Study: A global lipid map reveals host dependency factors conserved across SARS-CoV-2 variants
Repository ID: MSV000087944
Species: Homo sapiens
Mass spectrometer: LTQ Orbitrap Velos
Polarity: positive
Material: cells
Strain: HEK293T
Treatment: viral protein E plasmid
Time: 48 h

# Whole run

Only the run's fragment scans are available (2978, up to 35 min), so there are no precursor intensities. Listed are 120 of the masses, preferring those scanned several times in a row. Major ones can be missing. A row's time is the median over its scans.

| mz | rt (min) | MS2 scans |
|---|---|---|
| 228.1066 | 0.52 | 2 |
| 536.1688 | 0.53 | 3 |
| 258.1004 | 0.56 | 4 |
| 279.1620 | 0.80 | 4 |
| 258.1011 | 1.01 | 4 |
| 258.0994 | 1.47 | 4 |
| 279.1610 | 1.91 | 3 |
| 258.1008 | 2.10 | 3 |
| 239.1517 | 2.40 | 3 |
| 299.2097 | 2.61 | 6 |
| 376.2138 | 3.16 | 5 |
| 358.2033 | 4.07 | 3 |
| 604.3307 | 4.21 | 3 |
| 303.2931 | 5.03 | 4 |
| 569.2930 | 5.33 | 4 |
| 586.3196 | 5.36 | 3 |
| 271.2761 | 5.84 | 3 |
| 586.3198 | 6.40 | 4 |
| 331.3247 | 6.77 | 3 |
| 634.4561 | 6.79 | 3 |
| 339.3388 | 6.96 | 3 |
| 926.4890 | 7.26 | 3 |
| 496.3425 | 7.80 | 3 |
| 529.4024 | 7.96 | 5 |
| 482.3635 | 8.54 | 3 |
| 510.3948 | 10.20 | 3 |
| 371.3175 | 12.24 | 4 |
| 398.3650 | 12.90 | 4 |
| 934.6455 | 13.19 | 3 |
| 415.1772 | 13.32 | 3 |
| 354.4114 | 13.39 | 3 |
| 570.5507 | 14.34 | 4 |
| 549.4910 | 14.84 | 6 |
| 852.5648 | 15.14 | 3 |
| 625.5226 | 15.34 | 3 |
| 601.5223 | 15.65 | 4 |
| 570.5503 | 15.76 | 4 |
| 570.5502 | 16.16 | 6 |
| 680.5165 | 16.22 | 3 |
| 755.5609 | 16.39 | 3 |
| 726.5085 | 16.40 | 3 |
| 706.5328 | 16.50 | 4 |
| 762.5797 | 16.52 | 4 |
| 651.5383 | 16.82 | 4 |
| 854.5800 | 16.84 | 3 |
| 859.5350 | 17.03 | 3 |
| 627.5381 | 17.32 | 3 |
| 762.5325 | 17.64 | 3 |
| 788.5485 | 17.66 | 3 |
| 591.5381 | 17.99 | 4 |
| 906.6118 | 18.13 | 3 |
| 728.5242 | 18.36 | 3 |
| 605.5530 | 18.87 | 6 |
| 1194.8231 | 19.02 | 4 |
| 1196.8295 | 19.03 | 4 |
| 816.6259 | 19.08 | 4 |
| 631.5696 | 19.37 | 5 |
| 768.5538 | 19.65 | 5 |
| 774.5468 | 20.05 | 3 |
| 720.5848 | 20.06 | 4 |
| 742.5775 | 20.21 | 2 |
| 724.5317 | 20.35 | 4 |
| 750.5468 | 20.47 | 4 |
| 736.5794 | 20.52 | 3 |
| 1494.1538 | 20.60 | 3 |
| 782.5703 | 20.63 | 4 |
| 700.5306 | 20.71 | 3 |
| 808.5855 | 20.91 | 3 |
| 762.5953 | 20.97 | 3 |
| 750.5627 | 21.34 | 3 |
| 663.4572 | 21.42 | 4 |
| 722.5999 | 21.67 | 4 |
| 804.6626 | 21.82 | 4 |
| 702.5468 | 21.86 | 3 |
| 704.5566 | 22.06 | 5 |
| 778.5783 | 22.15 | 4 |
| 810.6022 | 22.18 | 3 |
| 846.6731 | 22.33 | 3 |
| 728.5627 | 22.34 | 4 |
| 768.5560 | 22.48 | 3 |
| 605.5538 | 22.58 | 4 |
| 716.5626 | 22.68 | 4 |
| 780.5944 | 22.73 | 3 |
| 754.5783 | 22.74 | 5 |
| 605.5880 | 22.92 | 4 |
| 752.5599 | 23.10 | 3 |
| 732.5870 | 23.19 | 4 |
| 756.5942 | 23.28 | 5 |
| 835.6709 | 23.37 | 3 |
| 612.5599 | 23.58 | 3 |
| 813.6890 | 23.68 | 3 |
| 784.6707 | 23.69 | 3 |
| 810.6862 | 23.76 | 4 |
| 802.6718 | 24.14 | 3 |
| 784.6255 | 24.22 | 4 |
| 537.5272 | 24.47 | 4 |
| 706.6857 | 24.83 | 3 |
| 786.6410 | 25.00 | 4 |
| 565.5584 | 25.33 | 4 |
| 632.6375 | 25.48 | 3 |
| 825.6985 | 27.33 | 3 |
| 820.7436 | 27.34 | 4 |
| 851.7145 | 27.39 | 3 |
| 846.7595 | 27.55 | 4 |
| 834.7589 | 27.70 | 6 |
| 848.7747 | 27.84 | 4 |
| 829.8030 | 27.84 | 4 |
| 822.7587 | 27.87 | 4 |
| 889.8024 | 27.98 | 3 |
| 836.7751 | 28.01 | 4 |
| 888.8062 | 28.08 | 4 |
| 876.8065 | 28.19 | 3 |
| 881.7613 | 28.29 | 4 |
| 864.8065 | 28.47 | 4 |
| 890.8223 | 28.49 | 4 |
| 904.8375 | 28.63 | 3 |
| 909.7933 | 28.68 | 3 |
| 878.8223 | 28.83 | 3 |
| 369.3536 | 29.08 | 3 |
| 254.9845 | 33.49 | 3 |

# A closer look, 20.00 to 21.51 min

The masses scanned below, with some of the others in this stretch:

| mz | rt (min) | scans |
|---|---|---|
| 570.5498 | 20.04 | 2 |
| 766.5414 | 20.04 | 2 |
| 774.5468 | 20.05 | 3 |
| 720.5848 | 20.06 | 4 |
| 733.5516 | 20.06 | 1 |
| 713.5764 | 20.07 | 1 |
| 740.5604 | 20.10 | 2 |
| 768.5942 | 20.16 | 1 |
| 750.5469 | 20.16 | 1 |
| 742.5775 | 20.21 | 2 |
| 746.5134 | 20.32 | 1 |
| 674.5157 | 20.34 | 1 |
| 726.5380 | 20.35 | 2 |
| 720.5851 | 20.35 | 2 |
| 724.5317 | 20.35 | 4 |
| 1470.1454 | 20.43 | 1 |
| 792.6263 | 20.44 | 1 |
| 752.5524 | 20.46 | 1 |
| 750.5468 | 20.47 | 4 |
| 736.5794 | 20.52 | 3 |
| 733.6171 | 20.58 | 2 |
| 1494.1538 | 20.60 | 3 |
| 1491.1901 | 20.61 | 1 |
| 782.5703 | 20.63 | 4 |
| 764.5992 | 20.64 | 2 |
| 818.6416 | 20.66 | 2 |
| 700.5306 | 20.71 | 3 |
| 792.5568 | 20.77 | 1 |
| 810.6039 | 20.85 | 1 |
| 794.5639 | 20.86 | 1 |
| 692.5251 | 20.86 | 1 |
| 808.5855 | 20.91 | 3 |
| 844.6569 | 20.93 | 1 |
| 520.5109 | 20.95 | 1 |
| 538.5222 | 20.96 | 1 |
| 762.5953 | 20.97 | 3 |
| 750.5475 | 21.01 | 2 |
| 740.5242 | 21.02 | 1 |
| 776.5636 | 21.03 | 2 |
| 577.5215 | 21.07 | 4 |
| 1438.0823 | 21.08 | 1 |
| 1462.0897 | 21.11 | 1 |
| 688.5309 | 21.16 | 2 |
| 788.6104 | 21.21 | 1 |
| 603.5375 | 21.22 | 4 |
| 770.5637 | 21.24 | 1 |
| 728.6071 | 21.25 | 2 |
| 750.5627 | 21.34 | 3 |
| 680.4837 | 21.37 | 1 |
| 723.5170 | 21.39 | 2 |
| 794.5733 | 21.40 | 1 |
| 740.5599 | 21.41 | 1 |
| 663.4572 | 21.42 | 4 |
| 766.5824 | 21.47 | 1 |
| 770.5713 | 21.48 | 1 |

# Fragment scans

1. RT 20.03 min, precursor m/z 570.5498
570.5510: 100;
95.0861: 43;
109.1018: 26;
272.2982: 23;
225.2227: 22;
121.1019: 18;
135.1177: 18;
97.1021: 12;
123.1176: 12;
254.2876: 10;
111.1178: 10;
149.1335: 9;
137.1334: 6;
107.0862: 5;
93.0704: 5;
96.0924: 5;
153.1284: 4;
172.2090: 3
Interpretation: By mass alone: 153.1284 C10H17O+, 149.1335 C11H17+, 137.1334 C10H17+, 135.1177 C10H15+, 123.1176 C9H15+, 121.1019 C9H13+, 111.1178 C8H15+, 109.1018 C8H13+, 107.0862 C8H11+, 97.1021 C7H13+, 95.0861 C7H11+, 93.0704 C7H9+. No formula scored well. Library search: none.

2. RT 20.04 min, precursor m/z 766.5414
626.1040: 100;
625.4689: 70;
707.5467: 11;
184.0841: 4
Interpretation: Tentative composition C43H77NO8P+. Some main peaks are unassigned, so the spectrum may be mixed.

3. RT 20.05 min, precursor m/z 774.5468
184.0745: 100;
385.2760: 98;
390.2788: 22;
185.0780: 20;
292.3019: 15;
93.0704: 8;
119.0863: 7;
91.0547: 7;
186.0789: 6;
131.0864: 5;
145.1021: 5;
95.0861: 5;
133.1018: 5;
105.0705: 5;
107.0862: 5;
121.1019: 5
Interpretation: Ion formula C45H77NO7P+; adduct and structure open. (p = 0.99).
Assigned peaks: m/z 390.2788 C20H41NO4P+ | m/z 385.2760 C25H37O3+ | m/z 292.3019 C20H38N+ | m/z 184.0745 C5H15NO4P+ | m/z 145.1021 C11H13+ | m/z 133.1018 C10H13+ | m/z 131.0864 C10H11+ | m/z 121.1019 C9H13+ | m/z 119.0863 C9H11+ | m/z 107.0862 C8H11+ | m/z 105.0705 C8H9+ | m/z 95.0861 C7H11+ | m/z 93.0704 C7H9+ | m/z 91.0547 C7H7+

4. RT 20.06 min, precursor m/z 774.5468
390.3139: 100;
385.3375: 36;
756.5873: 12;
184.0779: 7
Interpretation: Tentative composition C45H77NO7P+. This scan alone may not settle the call. (p = 0.80).
Assigned peaks: m/z 390.3139 C25H42O3+• | m/z 385.3375 C26H43NO+•

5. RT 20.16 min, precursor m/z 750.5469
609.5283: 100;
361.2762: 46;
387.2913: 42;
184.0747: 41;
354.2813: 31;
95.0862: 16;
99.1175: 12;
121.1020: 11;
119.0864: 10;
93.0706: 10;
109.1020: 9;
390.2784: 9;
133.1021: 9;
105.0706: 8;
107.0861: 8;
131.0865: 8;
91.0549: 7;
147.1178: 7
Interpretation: Ion formula C43H77NO7P+; adduct and structure open. (p = 0.99).
Assigned peaks: m/z 609.5283 C41H69O3+ | m/z 390.2784 C20H41NO4P+ | m/z 387.2913 C25H39O3+ | m/z 361.2762 C23H37O3+ | m/z 354.2813 C24H36NO+ | m/z 184.0747 C5H15NO4P+ | m/z 147.1178 C11H15+ | m/z 133.1021 C10H13+ | m/z 131.0865 C10H11+ | m/z 121.1020 C9H13+ | m/z 119.0864 C9H11+ | m/z 109.1020 C8H13+ | m/z 107.0861 C8H11+ | m/z 105.0706 C8H9+ | m/z 99.1175 C7H15+ | m/z 95.0862 C7H11+ | m/z 93.0706 C7H9+ | m/z 91.0549 C7H7+

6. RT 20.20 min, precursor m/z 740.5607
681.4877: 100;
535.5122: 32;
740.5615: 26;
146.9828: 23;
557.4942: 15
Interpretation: Tentatively the lipid PC O-32:1 (C40H80NO7P, [M+Na]+). (p = 0.55).
Assigned peaks: m/z 740.5615 precursor | m/z 681.4877 C37H71NaO7P+ (C3H9N lost) | m/z 557.4942 C35H66NaO3+ | m/z 535.5122 C35H67O3+ | m/z 146.9828 C2H5NaO4P+

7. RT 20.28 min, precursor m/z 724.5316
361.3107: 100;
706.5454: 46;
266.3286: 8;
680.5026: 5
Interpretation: Tentative composition C41H75NO7P+. This scan alone may not settle the call.

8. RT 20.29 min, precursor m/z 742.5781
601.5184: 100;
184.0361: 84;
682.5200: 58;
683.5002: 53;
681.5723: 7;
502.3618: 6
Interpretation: Tentative composition C42H81NO7P+. This scan alone may not settle the call.

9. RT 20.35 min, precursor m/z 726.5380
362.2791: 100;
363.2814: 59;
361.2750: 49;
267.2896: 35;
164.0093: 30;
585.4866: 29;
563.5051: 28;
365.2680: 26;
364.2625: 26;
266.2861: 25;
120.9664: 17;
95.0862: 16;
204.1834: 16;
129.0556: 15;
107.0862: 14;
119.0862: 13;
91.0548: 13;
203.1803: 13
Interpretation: Tentative composition C41H75NO7P+. What was isolated is the M+2 isotope of that ion.

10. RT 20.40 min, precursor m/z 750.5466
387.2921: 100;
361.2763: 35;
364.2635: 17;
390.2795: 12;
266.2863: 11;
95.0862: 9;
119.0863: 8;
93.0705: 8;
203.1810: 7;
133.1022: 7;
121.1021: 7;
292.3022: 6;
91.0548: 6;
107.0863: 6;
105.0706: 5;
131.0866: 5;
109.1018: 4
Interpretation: Ion formula C43H77NO7P+; adduct and structure open. (p = 1.00).
Assigned peaks: m/z 390.2795 C20H41NO4P+ | m/z 387.2921 C25H39O3+ | m/z 364.2635 C18H39NO4P+ | m/z 361.2763 C23H37O3+ | m/z 292.3022 C20H38N+ | m/z 266.2863 C18H36N+ | m/z 203.1810 C15H23+ | m/z 133.1022 C10H13+ | m/z 131.0866 C10H11+ | m/z 121.1021 C9H13+ | m/z 119.0863 C9H11+ | m/z 109.1018 C8H13+ | m/z 107.0863 C8H11+ | m/z 105.0706 C8H9+ | m/z 95.0862 C7H11+ | m/z 93.0705 C7H9+ | m/z 91.0548 C7H7+

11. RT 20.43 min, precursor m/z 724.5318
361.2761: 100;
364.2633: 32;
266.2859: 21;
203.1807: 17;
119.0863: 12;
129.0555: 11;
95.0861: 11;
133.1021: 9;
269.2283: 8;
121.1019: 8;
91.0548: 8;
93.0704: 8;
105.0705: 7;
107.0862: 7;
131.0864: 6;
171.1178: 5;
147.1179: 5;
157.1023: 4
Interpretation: Ion formula C41H75NO7P+; adduct and structure open. (p = 1.00).
Assigned peaks: m/z 364.2633 C18H39NO4P+ | m/z 361.2761 C23H37O3+ | m/z 269.2283 C20H29+ | m/z 266.2859 C18H36N+ | m/z 203.1807 C15H23+ | m/z 171.1178 C13H15+ | m/z 157.1023 C12H13+ | m/z 147.1179 C11H15+ | m/z 133.1021 C10H13+ | m/z 131.0864 C10H11+ | m/z 129.0555 C6H9O3+ | m/z 121.1019 C9H13+ | m/z 119.0863 C9H11+ | m/z 107.0862 C8H11+ | m/z 105.0705 C8H9+ | m/z 95.0861 C7H11+ | m/z 93.0704 C7H9+ | m/z 91.0548 C7H7+

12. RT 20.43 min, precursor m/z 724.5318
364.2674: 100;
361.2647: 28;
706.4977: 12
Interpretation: Tentative composition C41H75NO7P+.

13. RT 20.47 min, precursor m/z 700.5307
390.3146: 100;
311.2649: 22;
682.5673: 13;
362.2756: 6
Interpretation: Tentative composition C39H75NO7P+. (p = 0.80).
Assigned peaks: m/z 390.3146 C21H45NO3P+

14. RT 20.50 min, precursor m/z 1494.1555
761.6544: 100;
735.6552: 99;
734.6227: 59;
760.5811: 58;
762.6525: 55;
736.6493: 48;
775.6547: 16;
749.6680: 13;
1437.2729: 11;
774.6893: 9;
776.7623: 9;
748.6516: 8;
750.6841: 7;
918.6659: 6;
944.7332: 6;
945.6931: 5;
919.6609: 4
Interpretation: Tentative composition C80H164N2NaO16P2+. Another ion of the same compound would help confirm this. Some main peaks are unassigned, so the spectrum may be mixed.

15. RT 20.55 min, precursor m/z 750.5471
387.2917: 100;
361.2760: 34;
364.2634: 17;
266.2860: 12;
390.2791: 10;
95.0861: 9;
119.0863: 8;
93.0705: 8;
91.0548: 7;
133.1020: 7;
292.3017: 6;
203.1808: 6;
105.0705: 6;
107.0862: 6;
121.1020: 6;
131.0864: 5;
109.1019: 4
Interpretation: Ion formula C43H77NO7P+; adduct and structure open. (p = 1.00).
Assigned peaks: m/z 390.2791 C20H41NO4P+ | m/z 387.2917 C25H39O3+ | m/z 364.2634 C18H39NO4P+ | m/z 361.2760 C23H37O3+ | m/z 292.3017 C20H38N+ | m/z 266.2860 C18H36N+ | m/z 203.1808 C15H23+ | m/z 133.1020 C10H13+ | m/z 131.0864 C10H11+ | m/z 121.1020 C9H13+ | m/z 119.0863 C9H11+ | m/z 109.1019 C8H13+ | m/z 107.0862 C8H11+ | m/z 105.0705 C8H9+ | m/z 95.0861 C7H11+ | m/z 93.0705 C7H9+ | m/z 91.0548 C7H7+

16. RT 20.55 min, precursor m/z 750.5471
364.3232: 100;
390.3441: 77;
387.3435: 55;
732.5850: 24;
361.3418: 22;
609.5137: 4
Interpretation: Probably PE 38:4, C43H78NO8P, as [M+H-H2O]+. This scan alone may not settle the call. (p = 0.72).
Assigned peaks: m/z 364.3232 C23H42NO2+

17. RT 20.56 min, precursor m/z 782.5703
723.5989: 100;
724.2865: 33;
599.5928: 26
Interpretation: Tentative composition C42H82NNaO8P+. This scan alone may not settle the call.

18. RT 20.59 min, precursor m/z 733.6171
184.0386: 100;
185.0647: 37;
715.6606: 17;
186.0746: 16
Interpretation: Tentative composition C41H84N2O6P+. What was isolated is the M+2 isotope of that ion. (p = 0.81)

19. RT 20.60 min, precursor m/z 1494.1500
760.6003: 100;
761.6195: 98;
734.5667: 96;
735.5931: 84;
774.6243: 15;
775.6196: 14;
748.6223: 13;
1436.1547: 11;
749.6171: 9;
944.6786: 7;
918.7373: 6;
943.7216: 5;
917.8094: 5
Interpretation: Tentative composition C80H164N2NaO16P2+. Another ion of the same compound would help confirm this. Some main peaks are unassigned, so the spectrum may be mixed.

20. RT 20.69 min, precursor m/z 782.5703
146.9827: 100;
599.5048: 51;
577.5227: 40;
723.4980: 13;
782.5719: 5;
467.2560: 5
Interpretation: Lipid PC 34:1 (C42H82NO8P, [M+Na]+); chains and positions are not fixed. (p = 0.97).
Assigned peaks: m/z 782.5719 precursor | m/z 723.4980 C39H73NaO8P+ (C3H9N lost) | m/z 599.5048 C37H68NaO4+ | m/z 577.5227 C37H69O4+ | m/z 467.2560 C23H41NaO6P+ | m/z 146.9827 C2H5NaO4P+

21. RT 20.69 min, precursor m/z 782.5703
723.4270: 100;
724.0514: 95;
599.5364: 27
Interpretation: Ion formula C42H82NNaO8P+; adduct and structure open. This scan alone may not settle the call. Some main peaks are unassigned, so the spectrum may be mixed.

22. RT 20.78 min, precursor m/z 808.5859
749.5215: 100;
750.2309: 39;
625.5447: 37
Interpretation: Tentative composition C44H84NNaO8P+. This scan alone may not settle the call. Some main peaks are unassigned, so the spectrum may be mixed.

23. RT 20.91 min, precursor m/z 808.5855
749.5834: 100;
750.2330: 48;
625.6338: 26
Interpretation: Tentative composition C44H84NNaO8P+. This scan alone may not settle the call.

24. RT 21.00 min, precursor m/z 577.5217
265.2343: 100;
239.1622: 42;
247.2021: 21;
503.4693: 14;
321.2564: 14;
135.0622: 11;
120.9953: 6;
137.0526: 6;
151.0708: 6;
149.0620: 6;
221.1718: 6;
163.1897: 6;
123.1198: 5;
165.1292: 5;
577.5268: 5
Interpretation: Tentative composition C37H69O4+. This scan alone may not settle the call. Some main peaks are unassigned, so the spectrum may be mixed.

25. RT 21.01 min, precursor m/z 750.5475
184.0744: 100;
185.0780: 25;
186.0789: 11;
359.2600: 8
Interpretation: Tentative composition C43H77NO7P+. (p = 0.82).
Assigned peaks: m/z 359.2600 C23H35O3+ | m/z 184.0744 C5H15NO4P+

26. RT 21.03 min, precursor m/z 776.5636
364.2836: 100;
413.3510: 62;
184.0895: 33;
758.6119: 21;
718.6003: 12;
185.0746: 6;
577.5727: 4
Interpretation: Tentative composition C45H79NO7P+.

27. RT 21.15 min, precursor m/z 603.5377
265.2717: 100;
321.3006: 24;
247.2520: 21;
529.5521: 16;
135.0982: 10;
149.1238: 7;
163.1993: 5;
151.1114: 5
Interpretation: Ion formula C39H71O4+; adduct and structure open. This scan alone may not settle the call. Some main peaks are unassigned, so the spectrum may be mixed.

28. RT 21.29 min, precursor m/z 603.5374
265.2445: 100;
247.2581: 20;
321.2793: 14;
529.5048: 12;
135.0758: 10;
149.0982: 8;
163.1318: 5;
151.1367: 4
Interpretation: Tentative composition C39H71O4+. This scan alone may not settle the call. Some main peaks are unassigned, so the spectrum may be mixed.

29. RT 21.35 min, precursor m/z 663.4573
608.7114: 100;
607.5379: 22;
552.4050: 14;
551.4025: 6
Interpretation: Ion formula C42H64O4P+; adduct and structure open. This scan alone may not settle the call. Some main peaks are unassigned, so the spectrum may be mixed.

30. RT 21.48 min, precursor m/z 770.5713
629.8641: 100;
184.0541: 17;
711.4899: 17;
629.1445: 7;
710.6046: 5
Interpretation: Tentative composition C43H81NO8P+. This scan alone may not settle the call. Some main peaks are unassigned, so the spectrum may be mixed.

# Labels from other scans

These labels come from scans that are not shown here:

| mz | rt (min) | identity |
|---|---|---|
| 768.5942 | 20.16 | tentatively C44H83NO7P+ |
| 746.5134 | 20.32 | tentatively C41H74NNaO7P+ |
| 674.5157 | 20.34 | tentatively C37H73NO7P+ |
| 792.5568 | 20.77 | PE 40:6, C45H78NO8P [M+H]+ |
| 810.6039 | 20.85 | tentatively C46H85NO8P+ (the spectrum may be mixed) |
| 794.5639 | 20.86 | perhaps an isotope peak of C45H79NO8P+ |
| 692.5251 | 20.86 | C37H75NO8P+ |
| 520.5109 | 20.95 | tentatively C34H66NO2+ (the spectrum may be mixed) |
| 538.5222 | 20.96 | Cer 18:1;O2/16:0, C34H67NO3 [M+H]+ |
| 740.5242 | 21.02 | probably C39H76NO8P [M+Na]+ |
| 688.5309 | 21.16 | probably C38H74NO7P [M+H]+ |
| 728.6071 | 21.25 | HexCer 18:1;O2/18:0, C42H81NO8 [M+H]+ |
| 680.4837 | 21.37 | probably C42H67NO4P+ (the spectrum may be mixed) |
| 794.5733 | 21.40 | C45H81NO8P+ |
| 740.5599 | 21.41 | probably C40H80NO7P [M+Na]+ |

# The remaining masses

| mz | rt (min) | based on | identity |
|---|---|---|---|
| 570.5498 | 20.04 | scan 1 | unknown |
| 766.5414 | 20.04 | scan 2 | tentatively C43H77NO8P+ (the spectrum may be mixed) |
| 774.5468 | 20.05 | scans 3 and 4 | C45H77NO7P+ |
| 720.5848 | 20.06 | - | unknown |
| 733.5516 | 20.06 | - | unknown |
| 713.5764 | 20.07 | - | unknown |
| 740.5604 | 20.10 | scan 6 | tentatively PC O-32:1, C40H80NO7P [M+Na]+ |
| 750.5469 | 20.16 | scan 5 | C43H77NO7P+ |
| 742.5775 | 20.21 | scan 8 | tentatively C42H81NO7P+ |
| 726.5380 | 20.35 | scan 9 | perhaps an isotope peak of C41H75NO7P+ |
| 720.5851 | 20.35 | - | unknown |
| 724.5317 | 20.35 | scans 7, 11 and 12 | tentatively C41H75NO7P+ |
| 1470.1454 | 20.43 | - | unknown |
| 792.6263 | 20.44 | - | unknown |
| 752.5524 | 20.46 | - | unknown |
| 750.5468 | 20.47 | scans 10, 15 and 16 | likely PE 38:4, C43H78NO8P [M+H-H2O]+ |
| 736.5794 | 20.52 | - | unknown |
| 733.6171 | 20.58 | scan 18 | perhaps an isotope peak of C41H84N2O6P+ |
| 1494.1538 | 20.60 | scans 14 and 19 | tentatively C80H164N2NaO16P2+ (the spectrum may be mixed) |
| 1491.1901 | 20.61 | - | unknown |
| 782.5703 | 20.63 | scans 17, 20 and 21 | PC 34:1, C42H82NO8P [M+Na]+ |
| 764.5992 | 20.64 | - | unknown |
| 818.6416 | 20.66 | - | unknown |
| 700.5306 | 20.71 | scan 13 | tentatively C39H75NO7P+ |
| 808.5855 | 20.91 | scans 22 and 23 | tentatively C44H84NNaO8P+ (the spectrum may be mixed) |
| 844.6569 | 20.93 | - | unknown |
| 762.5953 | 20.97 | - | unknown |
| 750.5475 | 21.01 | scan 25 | tentatively C43H77NO7P+ |
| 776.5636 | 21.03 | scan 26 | tentatively C45H79NO7P+ |
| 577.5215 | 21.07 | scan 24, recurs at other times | tentatively C37H69O4+ (the spectrum may be mixed) (perhaps background, or a peak's tail) |
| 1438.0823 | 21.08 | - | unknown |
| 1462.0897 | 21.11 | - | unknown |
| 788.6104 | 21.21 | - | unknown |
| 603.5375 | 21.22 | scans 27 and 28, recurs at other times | probably C39H71O4+ (the spectrum may be mixed) (perhaps background, or a peak's tail) |
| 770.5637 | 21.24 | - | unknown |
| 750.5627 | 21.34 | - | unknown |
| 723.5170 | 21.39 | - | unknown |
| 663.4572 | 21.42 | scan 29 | probably C42H64O4P+ (the spectrum may be mixed) |
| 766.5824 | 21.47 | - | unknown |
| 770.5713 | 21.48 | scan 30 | tentatively C43H81NO8P+ (the spectrum may be mixed) |